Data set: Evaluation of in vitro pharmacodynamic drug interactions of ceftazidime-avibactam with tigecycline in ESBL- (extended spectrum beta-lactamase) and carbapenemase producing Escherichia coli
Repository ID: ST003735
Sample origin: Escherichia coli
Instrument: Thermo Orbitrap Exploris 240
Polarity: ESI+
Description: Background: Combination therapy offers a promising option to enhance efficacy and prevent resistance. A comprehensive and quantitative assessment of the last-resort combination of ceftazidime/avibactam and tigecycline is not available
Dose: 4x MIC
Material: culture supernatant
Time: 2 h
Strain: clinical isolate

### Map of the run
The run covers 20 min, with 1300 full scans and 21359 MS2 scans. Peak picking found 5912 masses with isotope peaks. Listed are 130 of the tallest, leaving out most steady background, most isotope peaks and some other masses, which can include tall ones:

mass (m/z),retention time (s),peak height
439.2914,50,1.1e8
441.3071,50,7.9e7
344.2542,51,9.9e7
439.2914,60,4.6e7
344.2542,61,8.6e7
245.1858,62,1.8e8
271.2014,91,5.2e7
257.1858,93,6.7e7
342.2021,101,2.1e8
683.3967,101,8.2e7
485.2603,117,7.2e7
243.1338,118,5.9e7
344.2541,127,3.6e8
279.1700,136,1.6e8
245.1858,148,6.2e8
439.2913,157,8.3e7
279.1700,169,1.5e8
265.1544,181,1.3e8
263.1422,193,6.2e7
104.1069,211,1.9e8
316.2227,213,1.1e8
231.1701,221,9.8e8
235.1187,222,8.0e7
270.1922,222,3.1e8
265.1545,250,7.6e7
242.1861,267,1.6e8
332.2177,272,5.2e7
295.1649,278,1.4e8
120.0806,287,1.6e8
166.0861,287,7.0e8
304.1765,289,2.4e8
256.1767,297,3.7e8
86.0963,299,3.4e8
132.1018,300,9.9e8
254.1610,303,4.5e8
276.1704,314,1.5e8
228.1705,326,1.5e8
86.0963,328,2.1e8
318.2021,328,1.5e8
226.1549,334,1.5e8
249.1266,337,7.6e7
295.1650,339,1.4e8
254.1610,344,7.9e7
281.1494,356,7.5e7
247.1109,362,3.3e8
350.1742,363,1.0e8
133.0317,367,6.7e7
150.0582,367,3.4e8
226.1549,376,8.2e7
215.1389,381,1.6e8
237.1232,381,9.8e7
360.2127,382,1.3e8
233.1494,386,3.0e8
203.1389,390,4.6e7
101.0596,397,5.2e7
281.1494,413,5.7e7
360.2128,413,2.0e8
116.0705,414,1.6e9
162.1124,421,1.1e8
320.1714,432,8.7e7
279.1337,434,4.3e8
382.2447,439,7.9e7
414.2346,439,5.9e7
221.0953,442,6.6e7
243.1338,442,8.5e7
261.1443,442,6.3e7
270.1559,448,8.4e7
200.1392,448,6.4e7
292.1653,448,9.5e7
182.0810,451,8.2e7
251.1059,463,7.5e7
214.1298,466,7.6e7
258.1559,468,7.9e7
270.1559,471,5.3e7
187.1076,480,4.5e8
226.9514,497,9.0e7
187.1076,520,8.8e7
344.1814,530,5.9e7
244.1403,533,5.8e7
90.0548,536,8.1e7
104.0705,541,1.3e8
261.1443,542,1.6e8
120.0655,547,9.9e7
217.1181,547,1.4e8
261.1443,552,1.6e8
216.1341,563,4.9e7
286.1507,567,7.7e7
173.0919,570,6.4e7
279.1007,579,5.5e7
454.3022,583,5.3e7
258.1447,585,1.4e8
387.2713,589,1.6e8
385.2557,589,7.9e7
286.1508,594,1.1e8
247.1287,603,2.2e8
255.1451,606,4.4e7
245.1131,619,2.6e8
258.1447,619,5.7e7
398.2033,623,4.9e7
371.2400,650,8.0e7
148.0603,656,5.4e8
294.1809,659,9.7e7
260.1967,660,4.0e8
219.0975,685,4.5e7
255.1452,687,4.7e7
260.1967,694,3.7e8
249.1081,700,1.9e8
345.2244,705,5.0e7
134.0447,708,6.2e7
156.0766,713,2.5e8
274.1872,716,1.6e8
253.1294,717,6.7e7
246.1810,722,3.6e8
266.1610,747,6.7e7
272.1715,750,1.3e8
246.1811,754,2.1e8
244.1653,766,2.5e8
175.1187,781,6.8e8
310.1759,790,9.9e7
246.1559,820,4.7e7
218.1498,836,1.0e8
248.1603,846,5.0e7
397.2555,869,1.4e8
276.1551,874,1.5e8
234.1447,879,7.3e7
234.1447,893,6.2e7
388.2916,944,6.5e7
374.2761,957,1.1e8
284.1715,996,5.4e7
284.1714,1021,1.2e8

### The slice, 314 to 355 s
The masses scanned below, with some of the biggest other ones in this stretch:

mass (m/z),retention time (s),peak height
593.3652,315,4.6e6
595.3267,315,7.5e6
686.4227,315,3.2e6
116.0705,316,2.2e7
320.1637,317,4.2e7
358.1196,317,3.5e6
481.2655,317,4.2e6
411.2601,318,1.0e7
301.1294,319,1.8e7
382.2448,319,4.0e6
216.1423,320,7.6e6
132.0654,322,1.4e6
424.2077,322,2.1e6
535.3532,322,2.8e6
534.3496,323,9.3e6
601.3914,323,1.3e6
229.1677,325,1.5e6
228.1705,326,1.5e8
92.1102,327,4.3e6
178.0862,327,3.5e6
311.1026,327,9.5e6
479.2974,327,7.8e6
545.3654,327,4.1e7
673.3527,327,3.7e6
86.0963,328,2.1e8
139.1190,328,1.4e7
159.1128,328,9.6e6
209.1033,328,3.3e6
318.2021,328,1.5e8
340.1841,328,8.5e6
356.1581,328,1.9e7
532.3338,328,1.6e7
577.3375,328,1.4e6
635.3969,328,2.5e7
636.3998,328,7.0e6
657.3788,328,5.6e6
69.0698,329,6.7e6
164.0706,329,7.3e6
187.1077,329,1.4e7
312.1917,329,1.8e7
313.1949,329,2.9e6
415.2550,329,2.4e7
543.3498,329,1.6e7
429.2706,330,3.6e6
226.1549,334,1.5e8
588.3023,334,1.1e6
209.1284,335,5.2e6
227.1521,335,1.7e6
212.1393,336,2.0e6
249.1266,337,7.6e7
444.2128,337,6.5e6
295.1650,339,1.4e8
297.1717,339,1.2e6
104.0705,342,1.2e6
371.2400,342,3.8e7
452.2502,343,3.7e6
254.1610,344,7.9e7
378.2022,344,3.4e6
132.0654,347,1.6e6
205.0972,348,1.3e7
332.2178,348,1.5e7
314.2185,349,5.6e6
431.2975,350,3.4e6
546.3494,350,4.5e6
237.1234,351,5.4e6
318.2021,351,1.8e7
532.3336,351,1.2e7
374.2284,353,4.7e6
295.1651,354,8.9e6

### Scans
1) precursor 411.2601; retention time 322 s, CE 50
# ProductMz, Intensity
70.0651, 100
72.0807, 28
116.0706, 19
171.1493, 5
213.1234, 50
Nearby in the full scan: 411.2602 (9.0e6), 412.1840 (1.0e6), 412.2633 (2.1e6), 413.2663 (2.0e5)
[M+H]+ of C20H34N4O5; a weak lead is CC(C)C(N)C(=O)NC(C(=O)N1CCCC1C(=O)N1CCCC1C(=O)O)C(C)C or something close to it. Confidence 0.57. Class: Polypeptides.
Fragment ions: 213.1234: C10H17N2O3+ (loss of C10H18N2O2) | 171.1493: C9H19N2O+ | 116.0706: C5H10NO2+ | 72.0807: C4H10N+ | 70.0651: C4H8N+

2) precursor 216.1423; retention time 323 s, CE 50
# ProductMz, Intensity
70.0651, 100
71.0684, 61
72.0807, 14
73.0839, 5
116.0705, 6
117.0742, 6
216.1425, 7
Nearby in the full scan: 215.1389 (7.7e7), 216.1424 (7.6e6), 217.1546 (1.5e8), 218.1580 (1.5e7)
Likely H-Pro-Val-OH, CC(C)C(NC(=O)C1CCCN1)C(=O)O or a close isomer (C10H18N2O3, [M+H]+). Confidence 0.73. Class: Carboxylic acids and derivatives. The selected precursor is its M+1 isotope peak.

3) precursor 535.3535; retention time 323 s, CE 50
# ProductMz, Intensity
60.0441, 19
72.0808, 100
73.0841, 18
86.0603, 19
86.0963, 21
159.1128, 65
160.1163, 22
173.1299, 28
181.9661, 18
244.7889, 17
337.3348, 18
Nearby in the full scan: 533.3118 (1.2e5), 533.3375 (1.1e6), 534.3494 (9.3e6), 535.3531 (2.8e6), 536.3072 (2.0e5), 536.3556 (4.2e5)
Fragments with one fitting formula: 159.1128 C7H15N2O2+, 86.0963 C5H12N+, 86.0603 C4H8NO+, 72.0808 C4H10N+, 60.0441 C2H6NO+. Commonly read as 86.0963 (leucine or isoleucine immonium), though other structures fit. Tentative formulas, best first: C33H47N2O4+, score 0.09. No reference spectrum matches.

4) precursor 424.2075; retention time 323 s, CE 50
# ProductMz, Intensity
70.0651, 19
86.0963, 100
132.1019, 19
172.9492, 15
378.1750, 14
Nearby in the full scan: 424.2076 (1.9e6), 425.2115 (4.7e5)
Tentative composition C20H30N3O7+. A better scan would help confirm this. Confidence 0.81.
Fragment ions: 132.1019: C6H14NO2+ | 86.0963: C5H12N+ | 70.0651: C4H8N+

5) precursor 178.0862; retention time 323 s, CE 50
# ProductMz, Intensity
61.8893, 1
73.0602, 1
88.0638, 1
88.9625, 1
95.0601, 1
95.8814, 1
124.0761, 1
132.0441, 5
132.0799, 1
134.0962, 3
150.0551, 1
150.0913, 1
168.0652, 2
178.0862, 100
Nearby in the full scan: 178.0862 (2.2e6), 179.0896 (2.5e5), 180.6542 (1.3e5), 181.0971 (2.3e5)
The ion is C10H12NO2+. A better scan would help confirm this. Confidence 0.97.
Fragment ions: 178.0862: C10H12NO2+ (precursor) | 150.0913: C9H12NO+ (loss of CO) | 150.0551: C8H8NO2+ (loss of C2H4) | 134.0962: C9H12N+ (loss of CO2) | 132.0799: C9H10N+ (loss of CH2O2) | 132.0441: C8H6NO+ (loss of C2H6O) | 124.0761: C7H10NO+ (loss of C3H2O)

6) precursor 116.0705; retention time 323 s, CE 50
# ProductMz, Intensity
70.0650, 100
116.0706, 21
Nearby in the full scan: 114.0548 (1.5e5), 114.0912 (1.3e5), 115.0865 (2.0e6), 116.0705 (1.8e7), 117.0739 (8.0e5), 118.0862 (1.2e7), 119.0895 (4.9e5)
[M+H]+ of C5H9NO2, probably Proline, O=C(O)C1CCCN1. Confidence 0.86. Class: Carboxylic acids and derivatives. A better scan would help confirm this.
Fragment ions: 116.0706: C5H10NO2+ (precursor) | 70.0650: C4H8N+ pyrrolinium (proline/pyrrolidine immonium)
Possible structures for C5H9NO2 [M+H]+ (probability): Proline, O=C(O)C1CCCN1, p=0.86 | none of these, p=0.14

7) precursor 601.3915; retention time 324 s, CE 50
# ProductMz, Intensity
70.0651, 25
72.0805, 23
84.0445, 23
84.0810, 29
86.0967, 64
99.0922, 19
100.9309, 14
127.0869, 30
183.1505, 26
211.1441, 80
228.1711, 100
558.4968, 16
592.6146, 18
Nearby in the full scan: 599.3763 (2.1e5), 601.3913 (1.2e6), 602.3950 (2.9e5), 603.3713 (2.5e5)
Fragments with one fitting formula: 127.0869 C6H11N2O+, 86.0967 C5H12N+, 84.0810 C5H10N+, 84.0445 C4H6NO+, 72.0805 C4H10N+, 70.0651 C4H8N+. Commonly read as 86.0967 (leucine or isoleucine immonium), 84.0810 (lysine or pipecolate immonium), 84.0445 (glutamate or glutamine fragment), though other structures fit. Tentative formulas, best first: C28H53N6O8+, score 0.47. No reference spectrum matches.

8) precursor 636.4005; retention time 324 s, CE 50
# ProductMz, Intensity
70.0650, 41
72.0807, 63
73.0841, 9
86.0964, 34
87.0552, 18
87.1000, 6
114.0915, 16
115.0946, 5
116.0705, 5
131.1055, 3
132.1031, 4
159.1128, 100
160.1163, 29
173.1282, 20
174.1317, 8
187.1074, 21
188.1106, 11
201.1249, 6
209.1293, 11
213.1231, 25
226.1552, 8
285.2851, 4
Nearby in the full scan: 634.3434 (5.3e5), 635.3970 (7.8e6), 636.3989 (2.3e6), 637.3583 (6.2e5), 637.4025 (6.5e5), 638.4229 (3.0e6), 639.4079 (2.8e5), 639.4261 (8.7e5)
Fragments with one fitting formula: 173.1282 C8H17N2O2+, 159.1128 C7H15N2O2+, 116.0705 C5H10NO2+, 114.0915 C6H12NO+, 87.0552 C3H7N2O+, 86.0964 C5H12N+, 72.0807 C4H10N+, 70.0650 C4H8N+. Commonly read as 86.0964 (leucine or isoleucine immonium), 70.0650 (proline immonium), though other structures fit. Tentative formulas, best first: C37H54N3O6+, score 0.41. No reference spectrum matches.

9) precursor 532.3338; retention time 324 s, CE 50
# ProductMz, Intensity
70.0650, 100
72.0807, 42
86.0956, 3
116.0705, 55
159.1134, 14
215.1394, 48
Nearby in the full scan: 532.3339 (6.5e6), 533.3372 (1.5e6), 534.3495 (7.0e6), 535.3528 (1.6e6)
Fragments with one fitting formula: 116.0705 C5H10NO2+, 72.0807 C4H10N+, 70.0650 C4H8N+. Commonly read as 70.0650 (proline immonium), though other structures fit. No formula scored well. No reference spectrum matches.

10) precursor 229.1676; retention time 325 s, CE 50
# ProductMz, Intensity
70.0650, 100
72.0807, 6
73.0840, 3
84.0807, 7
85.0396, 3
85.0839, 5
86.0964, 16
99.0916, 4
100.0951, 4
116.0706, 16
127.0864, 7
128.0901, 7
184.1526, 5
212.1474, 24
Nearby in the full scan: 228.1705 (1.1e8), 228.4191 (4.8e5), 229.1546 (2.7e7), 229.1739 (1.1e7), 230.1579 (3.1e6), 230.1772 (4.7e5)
Fragments with one fitting formula: 127.0864 C6H11N2O+, 116.0706 C5H10NO2+, 86.0964 C5H12N+, 84.0807 C5H10N+, 72.0807 C4H10N+, 70.0650 C4H8N+. Commonly read as 86.0964 (leucine or isoleucine immonium), 70.0650 (proline immonium), though other structures fit. No formula scored well. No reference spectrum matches. The spectrum may be mixed.

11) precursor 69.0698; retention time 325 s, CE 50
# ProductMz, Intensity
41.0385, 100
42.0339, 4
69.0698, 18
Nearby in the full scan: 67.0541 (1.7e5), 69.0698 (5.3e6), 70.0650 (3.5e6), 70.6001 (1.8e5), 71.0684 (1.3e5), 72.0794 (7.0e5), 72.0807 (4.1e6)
The ion is C5H9+. Confidence 0.92.
Fragment ions: 69.0698: C5H9+ (precursor) | 41.0385: C3H5+ (loss of C2H4)
Possible structures for C5H10O [M+H-H2O]+ (probability): 2-methyl-3-buten-2-ol, C=CC(C)(C)O, p=0.16 | 1-methylcyclobutan-1-ol, CC1(O)CCC1, p=0.03 | none of these, p=0.81

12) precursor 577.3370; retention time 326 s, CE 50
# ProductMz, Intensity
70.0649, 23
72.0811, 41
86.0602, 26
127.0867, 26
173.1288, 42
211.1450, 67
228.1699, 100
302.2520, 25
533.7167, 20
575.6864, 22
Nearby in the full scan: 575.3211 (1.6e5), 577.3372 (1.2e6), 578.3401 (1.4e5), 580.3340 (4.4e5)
Fragments with one fitting formula: 173.1288 C8H17N2O2+, 127.0867 C6H11N2O+, 86.0602 C4H8NO+, 72.0811 C4H10N+, 70.0649 C4H8N+. Commonly read as 70.0649 (proline immonium), though other structures fit. No formula scored well. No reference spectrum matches.

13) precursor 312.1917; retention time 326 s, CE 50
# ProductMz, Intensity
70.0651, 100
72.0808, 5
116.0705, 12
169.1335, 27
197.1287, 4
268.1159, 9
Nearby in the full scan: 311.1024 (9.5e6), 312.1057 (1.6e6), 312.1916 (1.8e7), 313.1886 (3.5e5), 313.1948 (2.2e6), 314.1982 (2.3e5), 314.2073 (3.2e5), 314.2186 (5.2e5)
[M+H]+ of C15H25N3O4; a weak lead is Pro-Val-Pro, CC(C)C(NC(=O)C1CCCN1)C(=O)N1CCCC1C(=O)O or something close to it. Confidence 0.64. Class: Carboxylic acids and derivatives.
Fragment ions: 169.1335: C9H17N2O+ (loss of C6H9NO3) | 116.0705: C5H10NO2+ (loss of C10H16N2O2) | 72.0808: C4H10N+ | 70.0651: C4H8N+

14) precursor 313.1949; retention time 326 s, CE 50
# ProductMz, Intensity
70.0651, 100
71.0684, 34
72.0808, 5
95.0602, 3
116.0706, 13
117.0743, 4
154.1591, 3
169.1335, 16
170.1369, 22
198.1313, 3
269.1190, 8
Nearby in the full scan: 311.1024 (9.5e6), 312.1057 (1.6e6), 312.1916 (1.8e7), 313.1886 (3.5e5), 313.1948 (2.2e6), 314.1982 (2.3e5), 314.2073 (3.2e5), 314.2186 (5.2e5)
[M+H]+ of C15H25N3O4; a weak lead is Pro-Val-Pro, CC(C)C(NC(=O)C1CCCN1)C(=O)N1CCCC1C(=O)O or something close to it. Confidence 0.59. Class: Carboxylic acids and derivatives. The selected precursor is its M+1 isotope peak.

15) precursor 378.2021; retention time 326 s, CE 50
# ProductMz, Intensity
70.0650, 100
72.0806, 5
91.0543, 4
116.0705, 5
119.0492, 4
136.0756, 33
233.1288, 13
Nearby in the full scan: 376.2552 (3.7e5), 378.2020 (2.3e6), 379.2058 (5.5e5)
[M+H]+ of C19H27N3O5; a weak lead is Pro-Tyr-Val, CC(C)C(NC(=O)C(Cc1ccc(O)cc1)NC(=O)C1CCCN1)C(=O)O or something close to it. Confidence 0.52.
Fragment ions: 233.1288: C13H17N2O2+ (loss of C6H11NO3) | 136.0756: C8H10NO+ | 116.0705: C5H10NO2+ | 72.0806: C4H10N+ | 70.0650: C4H8N+
Possible structures for C19H27N3O5 [M+H]+ (probability): Pro-Tyr-Val, CC(C)C(NC(=O)C(Cc1ccc(O)cc1)NC(=O)C1CCCN1)C(=O)O, p=0.20 | Val-Tyr-Pro, CC(C)C(N)C(=O)NC(Cc1ccc(O)cc1)C(=O)N1CCCC1C(=O)O, p=0.07 | Tyr-Val-Pro, CC(C)C(NC(=O)C(N)Cc1ccc(O)cc1)C(=O)N1CCCC1C(=O)O, p=0.06 | none of these, p=0.67

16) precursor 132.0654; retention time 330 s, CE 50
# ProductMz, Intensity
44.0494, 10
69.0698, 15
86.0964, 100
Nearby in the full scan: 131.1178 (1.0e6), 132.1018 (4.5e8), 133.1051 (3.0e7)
Ion C5H10NO3+, likely [M+H]+ of C5H9NO3; structure open. Some main peaks are unassigned, so the spectrum may be mixed. The spectrum may be mixed.

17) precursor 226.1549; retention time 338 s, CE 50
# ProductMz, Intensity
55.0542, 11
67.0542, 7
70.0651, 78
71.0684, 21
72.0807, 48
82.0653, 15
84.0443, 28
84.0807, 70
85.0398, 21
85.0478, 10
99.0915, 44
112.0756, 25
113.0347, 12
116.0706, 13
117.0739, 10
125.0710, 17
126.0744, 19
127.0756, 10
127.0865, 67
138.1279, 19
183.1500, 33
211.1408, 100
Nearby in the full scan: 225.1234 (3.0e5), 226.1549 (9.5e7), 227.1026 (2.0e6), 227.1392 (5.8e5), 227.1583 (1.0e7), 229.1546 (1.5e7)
The ion is C11H20N3O2+. Confidence 0.94.
Fragment ions: 183.1500: C10H19N2O+ (loss of HNCO) | 138.1279: C9H16N+ (loss of C2H4N2O2) | 127.0865: C6H11N2O+ (loss of C5H9NO) | 127.0756: C7H11O2+ (loss of C4H9N3) | 125.0710: C6H9N2O+ (loss of C5H11NO) | 116.0706: C5H10NO2+ (loss of C6H10N2) | 113.0347: C4H5N2O2+ (loss of C7H15N) | 112.0756: C6H10NO+ (loss of C5H10N2O) | 99.0915: C5H11N2+ (loss of C6H9NO2) | 85.0398: C3H5N2O+ (loss of C8H15NO) | 84.0807: C5H10N+ (loss of C6H10N2O2) | 84.0443: C4H6NO+ (loss of C7H14N2O) | 82.0653: C5H8N+ (loss of C6H12N2O2) | 72.0807: C4H10N+ (loss of C7H10N2O2) | 70.0651: C4H8N+ (loss of C7H12N2O2) | 67.0542: C5H7+ (loss of C6H13N3O2) | 55.0542: C4H7+ (loss of C7H13N3O2)

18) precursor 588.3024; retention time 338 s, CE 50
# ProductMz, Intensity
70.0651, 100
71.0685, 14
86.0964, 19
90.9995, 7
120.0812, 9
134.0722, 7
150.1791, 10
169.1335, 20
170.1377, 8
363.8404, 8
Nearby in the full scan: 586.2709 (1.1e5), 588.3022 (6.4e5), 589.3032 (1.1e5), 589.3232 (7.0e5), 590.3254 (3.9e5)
[M+H]+ of C29H41N5O8; a weak lead is CC(C)C(NC(=O)C1CCCN1)C(=O)NC(CCC(=O)O)C(=O)N1CCCC1C(=O)NC(Cc1ccccc1)C(=O)O or something close to it. A better scan would help confirm this. Confidence 0.51.
Fragment ions: 169.1335: C9H17N2O+ | 120.0812: C8H10N+ | 86.0964: C5H12N+ | 70.0651: C4H8N+
Possible structures for C29H41N5O8 [M+H]+ (probability): CC(C)C(NC(=O)C1CCCN1)C(=O)NC(CCC(=O)O)C(=O)N1CCCC1C(=O)NC(Cc1ccccc1)C(=O)O, p=0.35 | CC(C)C(N)C(=O)N1CCCC1C(=O)NC(CCC(=O)O)C(=O)N1CCCC1C(=O)NC(Cc1ccccc1)C(=O)O (in silico), p=0.05 | none of these, p=0.60

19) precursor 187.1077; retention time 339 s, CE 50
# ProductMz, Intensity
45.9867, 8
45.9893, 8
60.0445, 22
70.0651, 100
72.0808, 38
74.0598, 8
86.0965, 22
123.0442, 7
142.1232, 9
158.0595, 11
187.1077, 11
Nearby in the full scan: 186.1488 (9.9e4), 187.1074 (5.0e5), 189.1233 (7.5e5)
Ion C8H15N2O3+, likely [M+H]+ of C8H14N2O3; structure open. Confidence 0.77. Class: Carboxylic acids and derivatives.
Fragment ions: 187.1077: C8H15N2O3+ (precursor) | 123.0442: C7H7O2+ | 86.0965: C5H12N+ (loss of C3H3NO3) | 74.0598: C3H8NO+ (loss of C5H7NO2) | 72.0808: C4H10N+ (loss of C4H5NO3) | 70.0651: C4H8N+ (loss of C4H7NO3) | 60.0445: C2H6NO+ (loss of C6H9NO2)
Possible structures for C8H14N2O3 [M+H]+ (probability): 3-(hydroxymethyl)-6-propan-2-ylpiperazine-2,5-dione, CC(C)C1NC(=O)C(CO)NC1=O, p=0.06 | H-pro-ala-oh, CC(NC(=O)C1CCCN1)C(=O)O, p=0.04 | none of these, p=0.90

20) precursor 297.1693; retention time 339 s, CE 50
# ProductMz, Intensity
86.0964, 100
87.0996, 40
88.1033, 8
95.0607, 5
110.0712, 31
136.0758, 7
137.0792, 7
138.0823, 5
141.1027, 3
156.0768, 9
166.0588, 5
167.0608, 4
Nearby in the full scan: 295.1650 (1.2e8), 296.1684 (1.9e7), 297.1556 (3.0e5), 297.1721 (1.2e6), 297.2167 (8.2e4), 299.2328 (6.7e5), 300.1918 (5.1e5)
Fragments with one fitting formula: 136.0758 C8H10NO+, 110.0712 C5H8N3+, 86.0964 C5H12N+. Commonly read as 110.0712 (histidine immonium), 86.0964 (leucine or isoleucine immonium), though other structures fit. No formula scored well. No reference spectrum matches.

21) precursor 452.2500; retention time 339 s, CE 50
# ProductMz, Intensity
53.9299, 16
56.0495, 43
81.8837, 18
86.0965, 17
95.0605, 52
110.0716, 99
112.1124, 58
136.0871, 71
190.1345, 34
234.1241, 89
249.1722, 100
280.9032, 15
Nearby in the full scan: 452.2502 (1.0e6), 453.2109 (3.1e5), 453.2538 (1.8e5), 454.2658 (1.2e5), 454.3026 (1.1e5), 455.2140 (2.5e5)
Tentative composition C21H34N5O6+. A better scan would help confirm this. Confidence 0.77.
Fragment ions: 249.1722: C15H23NO2+• | 234.1241: C12H16N3O2+ | 190.1345: C11H16N3+ | 136.0871: C7H10N3+ | 112.1124: C7H14N+ | 110.0716: C5H8N3+ | 95.0605: C5H7N2+ | 86.0965: C5H12N+ | 56.0495: C3H6N+

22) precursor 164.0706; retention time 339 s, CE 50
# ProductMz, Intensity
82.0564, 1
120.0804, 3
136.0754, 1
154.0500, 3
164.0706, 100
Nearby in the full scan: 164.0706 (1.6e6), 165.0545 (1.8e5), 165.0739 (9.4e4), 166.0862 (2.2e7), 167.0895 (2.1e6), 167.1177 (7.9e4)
Ion C9H10NO2+, likely [M+H]+ of C9H9NO2; structure open. Confidence 0.83.
Fragment ions: 164.0706: C9H10NO2+ (precursor) | 136.0754: C8H10NO+ (loss of CO) | 120.0804: C8H10N+ (loss of CO2)
Possible structures (probability): 4-phenyl-1,3-oxazolidin-2-one, O=C1NC(c2ccccc2)CO1 as [M+H]+, p=0.37 | 1-ethyl-6-methyl-4-oxopyridine-3-carboxylic acid, CCn1cc(C(=O)O)c(=O)cc1C as [M+H-H2O]+, p=0.09 | 3-phenyl-1,3-oxazolidin-2-one, O=C1OCCN1c1ccccc1 as [M+H]+, p=0.03 | none of these, p=0.51

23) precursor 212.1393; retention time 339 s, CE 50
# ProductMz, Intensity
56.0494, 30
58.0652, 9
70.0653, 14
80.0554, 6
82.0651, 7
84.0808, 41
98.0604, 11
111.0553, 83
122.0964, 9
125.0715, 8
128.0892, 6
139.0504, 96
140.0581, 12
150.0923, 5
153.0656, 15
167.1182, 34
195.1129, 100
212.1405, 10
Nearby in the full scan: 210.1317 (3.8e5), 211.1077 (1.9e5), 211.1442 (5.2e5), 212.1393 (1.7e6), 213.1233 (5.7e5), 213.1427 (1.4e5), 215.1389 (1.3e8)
Ion C10H18N3O2+, likely [M+H]+ of C10H17N3O2; structure open. Confidence 0.81.
Fragment ions: 212.1405: C10H18N3O2+ (precursor) | 195.1129: C10H15N2O2+ (loss of NH3) | 167.1182: C9H15N2O+ (loss of CH3NO) | 153.0656: C7H9N2O2+ (loss of C3H9N) | 150.0923: C9H12NO+ (loss of CH6N2O) | 140.0581: C6H8N2O2+• | 139.0504: C6H7N2O2+ (loss of C4H11N) | 125.0715: C6H9N2O+ (loss of C4H9NO) | 122.0964: C8H12N+ (loss of C2H6N2O2) | 111.0553: C5H7N2O+ (loss of C5H11NO) | 98.0604: C5H8NO+ (loss of C5H10N2O) | 84.0808: C5H10N+ (loss of C5H8N2O2) | 82.0651: C5H8N+ (loss of C5H10N2O2) | 70.0653: C4H8N+ (loss of C6H10N2O2) | 58.0652: C3H8N+ (loss of C7H10N2O2) | 56.0494: C3H6N+ (loss of C7H12N2O2)

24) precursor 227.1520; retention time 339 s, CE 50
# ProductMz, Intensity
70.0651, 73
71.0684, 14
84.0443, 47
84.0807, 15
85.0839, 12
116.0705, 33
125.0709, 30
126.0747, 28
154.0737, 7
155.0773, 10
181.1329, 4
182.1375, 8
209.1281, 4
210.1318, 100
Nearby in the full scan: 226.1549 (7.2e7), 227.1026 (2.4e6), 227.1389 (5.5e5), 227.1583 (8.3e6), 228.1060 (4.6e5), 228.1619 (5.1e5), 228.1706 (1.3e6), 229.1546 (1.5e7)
Fragments with one fitting formula: 125.0709 C6H9N2O+, 116.0705 C5H10NO2+, 84.0807 C5H10N+, 84.0443 C4H6NO+, 70.0651 C4H8N+. Commonly read as 84.0807 (lysine or pipecolate immonium), 84.0443 (glutamate or glutamine fragment), 70.0651 (proline immonium), though other structures fit. No formula scored well. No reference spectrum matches. The spectrum may be mixed.

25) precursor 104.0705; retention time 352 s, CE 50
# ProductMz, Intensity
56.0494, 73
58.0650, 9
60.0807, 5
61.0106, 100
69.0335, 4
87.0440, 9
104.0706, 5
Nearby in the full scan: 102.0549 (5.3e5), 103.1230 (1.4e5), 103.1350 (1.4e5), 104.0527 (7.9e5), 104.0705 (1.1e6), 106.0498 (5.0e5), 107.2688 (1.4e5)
Ion C4H10NO2+, likely [M+H]+ of C4H9NO2; structure open. Some main peaks are unassigned, so the spectrum may be mixed.

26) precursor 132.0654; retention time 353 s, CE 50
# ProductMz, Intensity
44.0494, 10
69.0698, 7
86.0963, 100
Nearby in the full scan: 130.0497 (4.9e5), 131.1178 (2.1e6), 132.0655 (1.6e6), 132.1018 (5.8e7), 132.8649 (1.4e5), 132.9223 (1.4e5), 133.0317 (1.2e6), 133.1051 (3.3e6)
Tentative composition C5H10NO3+. Some main peaks are unassigned, so the spectrum may be mixed. The spectrum may be mixed.

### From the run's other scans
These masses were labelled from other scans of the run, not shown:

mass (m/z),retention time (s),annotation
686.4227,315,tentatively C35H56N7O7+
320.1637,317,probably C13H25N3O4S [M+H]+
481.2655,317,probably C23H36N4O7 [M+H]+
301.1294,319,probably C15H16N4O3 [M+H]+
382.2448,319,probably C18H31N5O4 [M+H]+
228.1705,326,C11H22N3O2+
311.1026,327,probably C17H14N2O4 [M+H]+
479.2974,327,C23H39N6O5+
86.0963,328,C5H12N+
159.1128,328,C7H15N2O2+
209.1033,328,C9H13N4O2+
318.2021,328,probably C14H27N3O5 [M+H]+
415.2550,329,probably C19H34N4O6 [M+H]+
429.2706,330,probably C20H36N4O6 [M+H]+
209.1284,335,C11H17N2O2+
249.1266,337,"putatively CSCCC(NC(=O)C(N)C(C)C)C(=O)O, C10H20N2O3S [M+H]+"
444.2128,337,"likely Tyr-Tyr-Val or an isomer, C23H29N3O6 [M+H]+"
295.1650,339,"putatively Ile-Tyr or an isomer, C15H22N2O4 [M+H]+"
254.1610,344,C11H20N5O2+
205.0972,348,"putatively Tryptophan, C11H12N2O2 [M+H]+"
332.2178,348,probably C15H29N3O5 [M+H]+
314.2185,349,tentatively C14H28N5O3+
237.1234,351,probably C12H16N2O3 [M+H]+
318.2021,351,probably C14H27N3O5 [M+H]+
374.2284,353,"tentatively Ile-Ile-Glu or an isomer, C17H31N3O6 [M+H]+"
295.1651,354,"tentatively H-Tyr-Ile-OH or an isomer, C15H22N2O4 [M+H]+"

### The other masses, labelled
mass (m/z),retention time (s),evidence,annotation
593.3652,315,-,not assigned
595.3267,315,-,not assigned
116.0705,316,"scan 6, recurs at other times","likely Proline, C5H9NO2 [M+H]+ (perhaps background, or a peak's tail)"
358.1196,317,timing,probably [M+K]+ of the molecule that gives 320.1637 (C13H25N3O4S)
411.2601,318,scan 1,"tentatively CC(C)C(N)C(=O)NC(C(=O)N1CCCC1C(=O)N1CCCC1C(=O)O)C(C)C or an isomer, C20H34N4O5 [M+H]+"
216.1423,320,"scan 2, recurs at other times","perhaps an isotope peak of C10H19N2O3+ (perhaps background, or a peak's tail)"
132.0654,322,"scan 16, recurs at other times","probably C5H9NO3 [M+H]+ (the spectrum may be mixed) (perhaps background, or a peak's tail)"
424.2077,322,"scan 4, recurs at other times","tentatively C20H30N3O7+ (perhaps background, or a peak's tail)"
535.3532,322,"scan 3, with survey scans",probably an isotope peak of 534.3496
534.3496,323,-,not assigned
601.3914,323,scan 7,not assigned
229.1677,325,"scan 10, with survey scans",probably an isotope peak of 228.1705
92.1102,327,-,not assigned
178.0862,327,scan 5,probably C10H12NO2+
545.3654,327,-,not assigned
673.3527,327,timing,probably [2M+K]+ of the molecule that gives 318.2021 (C14H27N3O5)
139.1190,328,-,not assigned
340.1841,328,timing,probably [M+Na]+ of the molecule that gives 318.2021 (C14H27N3O5)
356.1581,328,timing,probably [M+K]+ of the molecule that gives 318.2021 (C14H27N3O5)
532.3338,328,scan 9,not assigned
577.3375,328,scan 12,not assigned
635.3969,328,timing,probably [2M+H]+ of the molecule that gives 318.2021 (C14H27N3O5)
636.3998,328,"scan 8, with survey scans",probably an isotope peak of 635.3969
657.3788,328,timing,probably [2M+Na]+ of the molecule that gives 318.2021 (C14H27N3O5)
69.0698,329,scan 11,C5H9+
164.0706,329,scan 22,probably C9H9NO2 [M+H]+
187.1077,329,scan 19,probably C8H14N2O3 [M+H]+
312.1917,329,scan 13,"tentatively Pro-Val-Pro or an isomer, C15H25N3O4 [M+H]+"
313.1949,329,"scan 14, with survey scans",probably an isotope peak of 312.1917
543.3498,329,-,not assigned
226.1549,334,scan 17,C11H20N3O2+
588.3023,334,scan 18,"tentatively CC(C)C(NC(=O)C1CCCN1)C(=O)NC(CCC(=O)O)C(=O)N1CCCC1C(=O)NC(Cc1ccccc1)C(=O)O or an isomer, C29H41N5O8 [M+H]+"
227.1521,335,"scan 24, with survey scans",probably an isotope peak of 226.1549
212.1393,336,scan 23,probably C10H17N3O2 [M+H]+
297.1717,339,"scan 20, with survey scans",probably an isotope peak of 295.1650
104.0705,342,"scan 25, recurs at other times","probably C4H9NO2 [M+H]+ (the spectrum may be mixed) (perhaps background, or a peak's tail)"
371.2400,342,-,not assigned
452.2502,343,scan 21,tentatively C21H34N5O6+
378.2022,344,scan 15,"tentatively Pro-Tyr-Val or an isomer, C19H27N3O5 [M+H]+"
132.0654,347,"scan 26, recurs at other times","tentatively C5H10NO3+ (the spectrum may be mixed) (perhaps background, or a peak's tail)"
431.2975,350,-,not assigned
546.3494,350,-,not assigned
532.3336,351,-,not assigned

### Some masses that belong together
- At 317 s, 2 masses probably come from one molecule, C13H25N3O4S: 320.1637 [M+H]+ and 358.1196 [M+K]+.
- At 328 s, 6 masses probably come from one molecule, C14H27N3O5: 318.2021 [M+H]+, 340.1841 [M+Na]+, 356.1581 [M+K]+, 635.3969 [2M+H]+, 657.3788 [2M+Na]+ and 673.3527 [2M+K]+.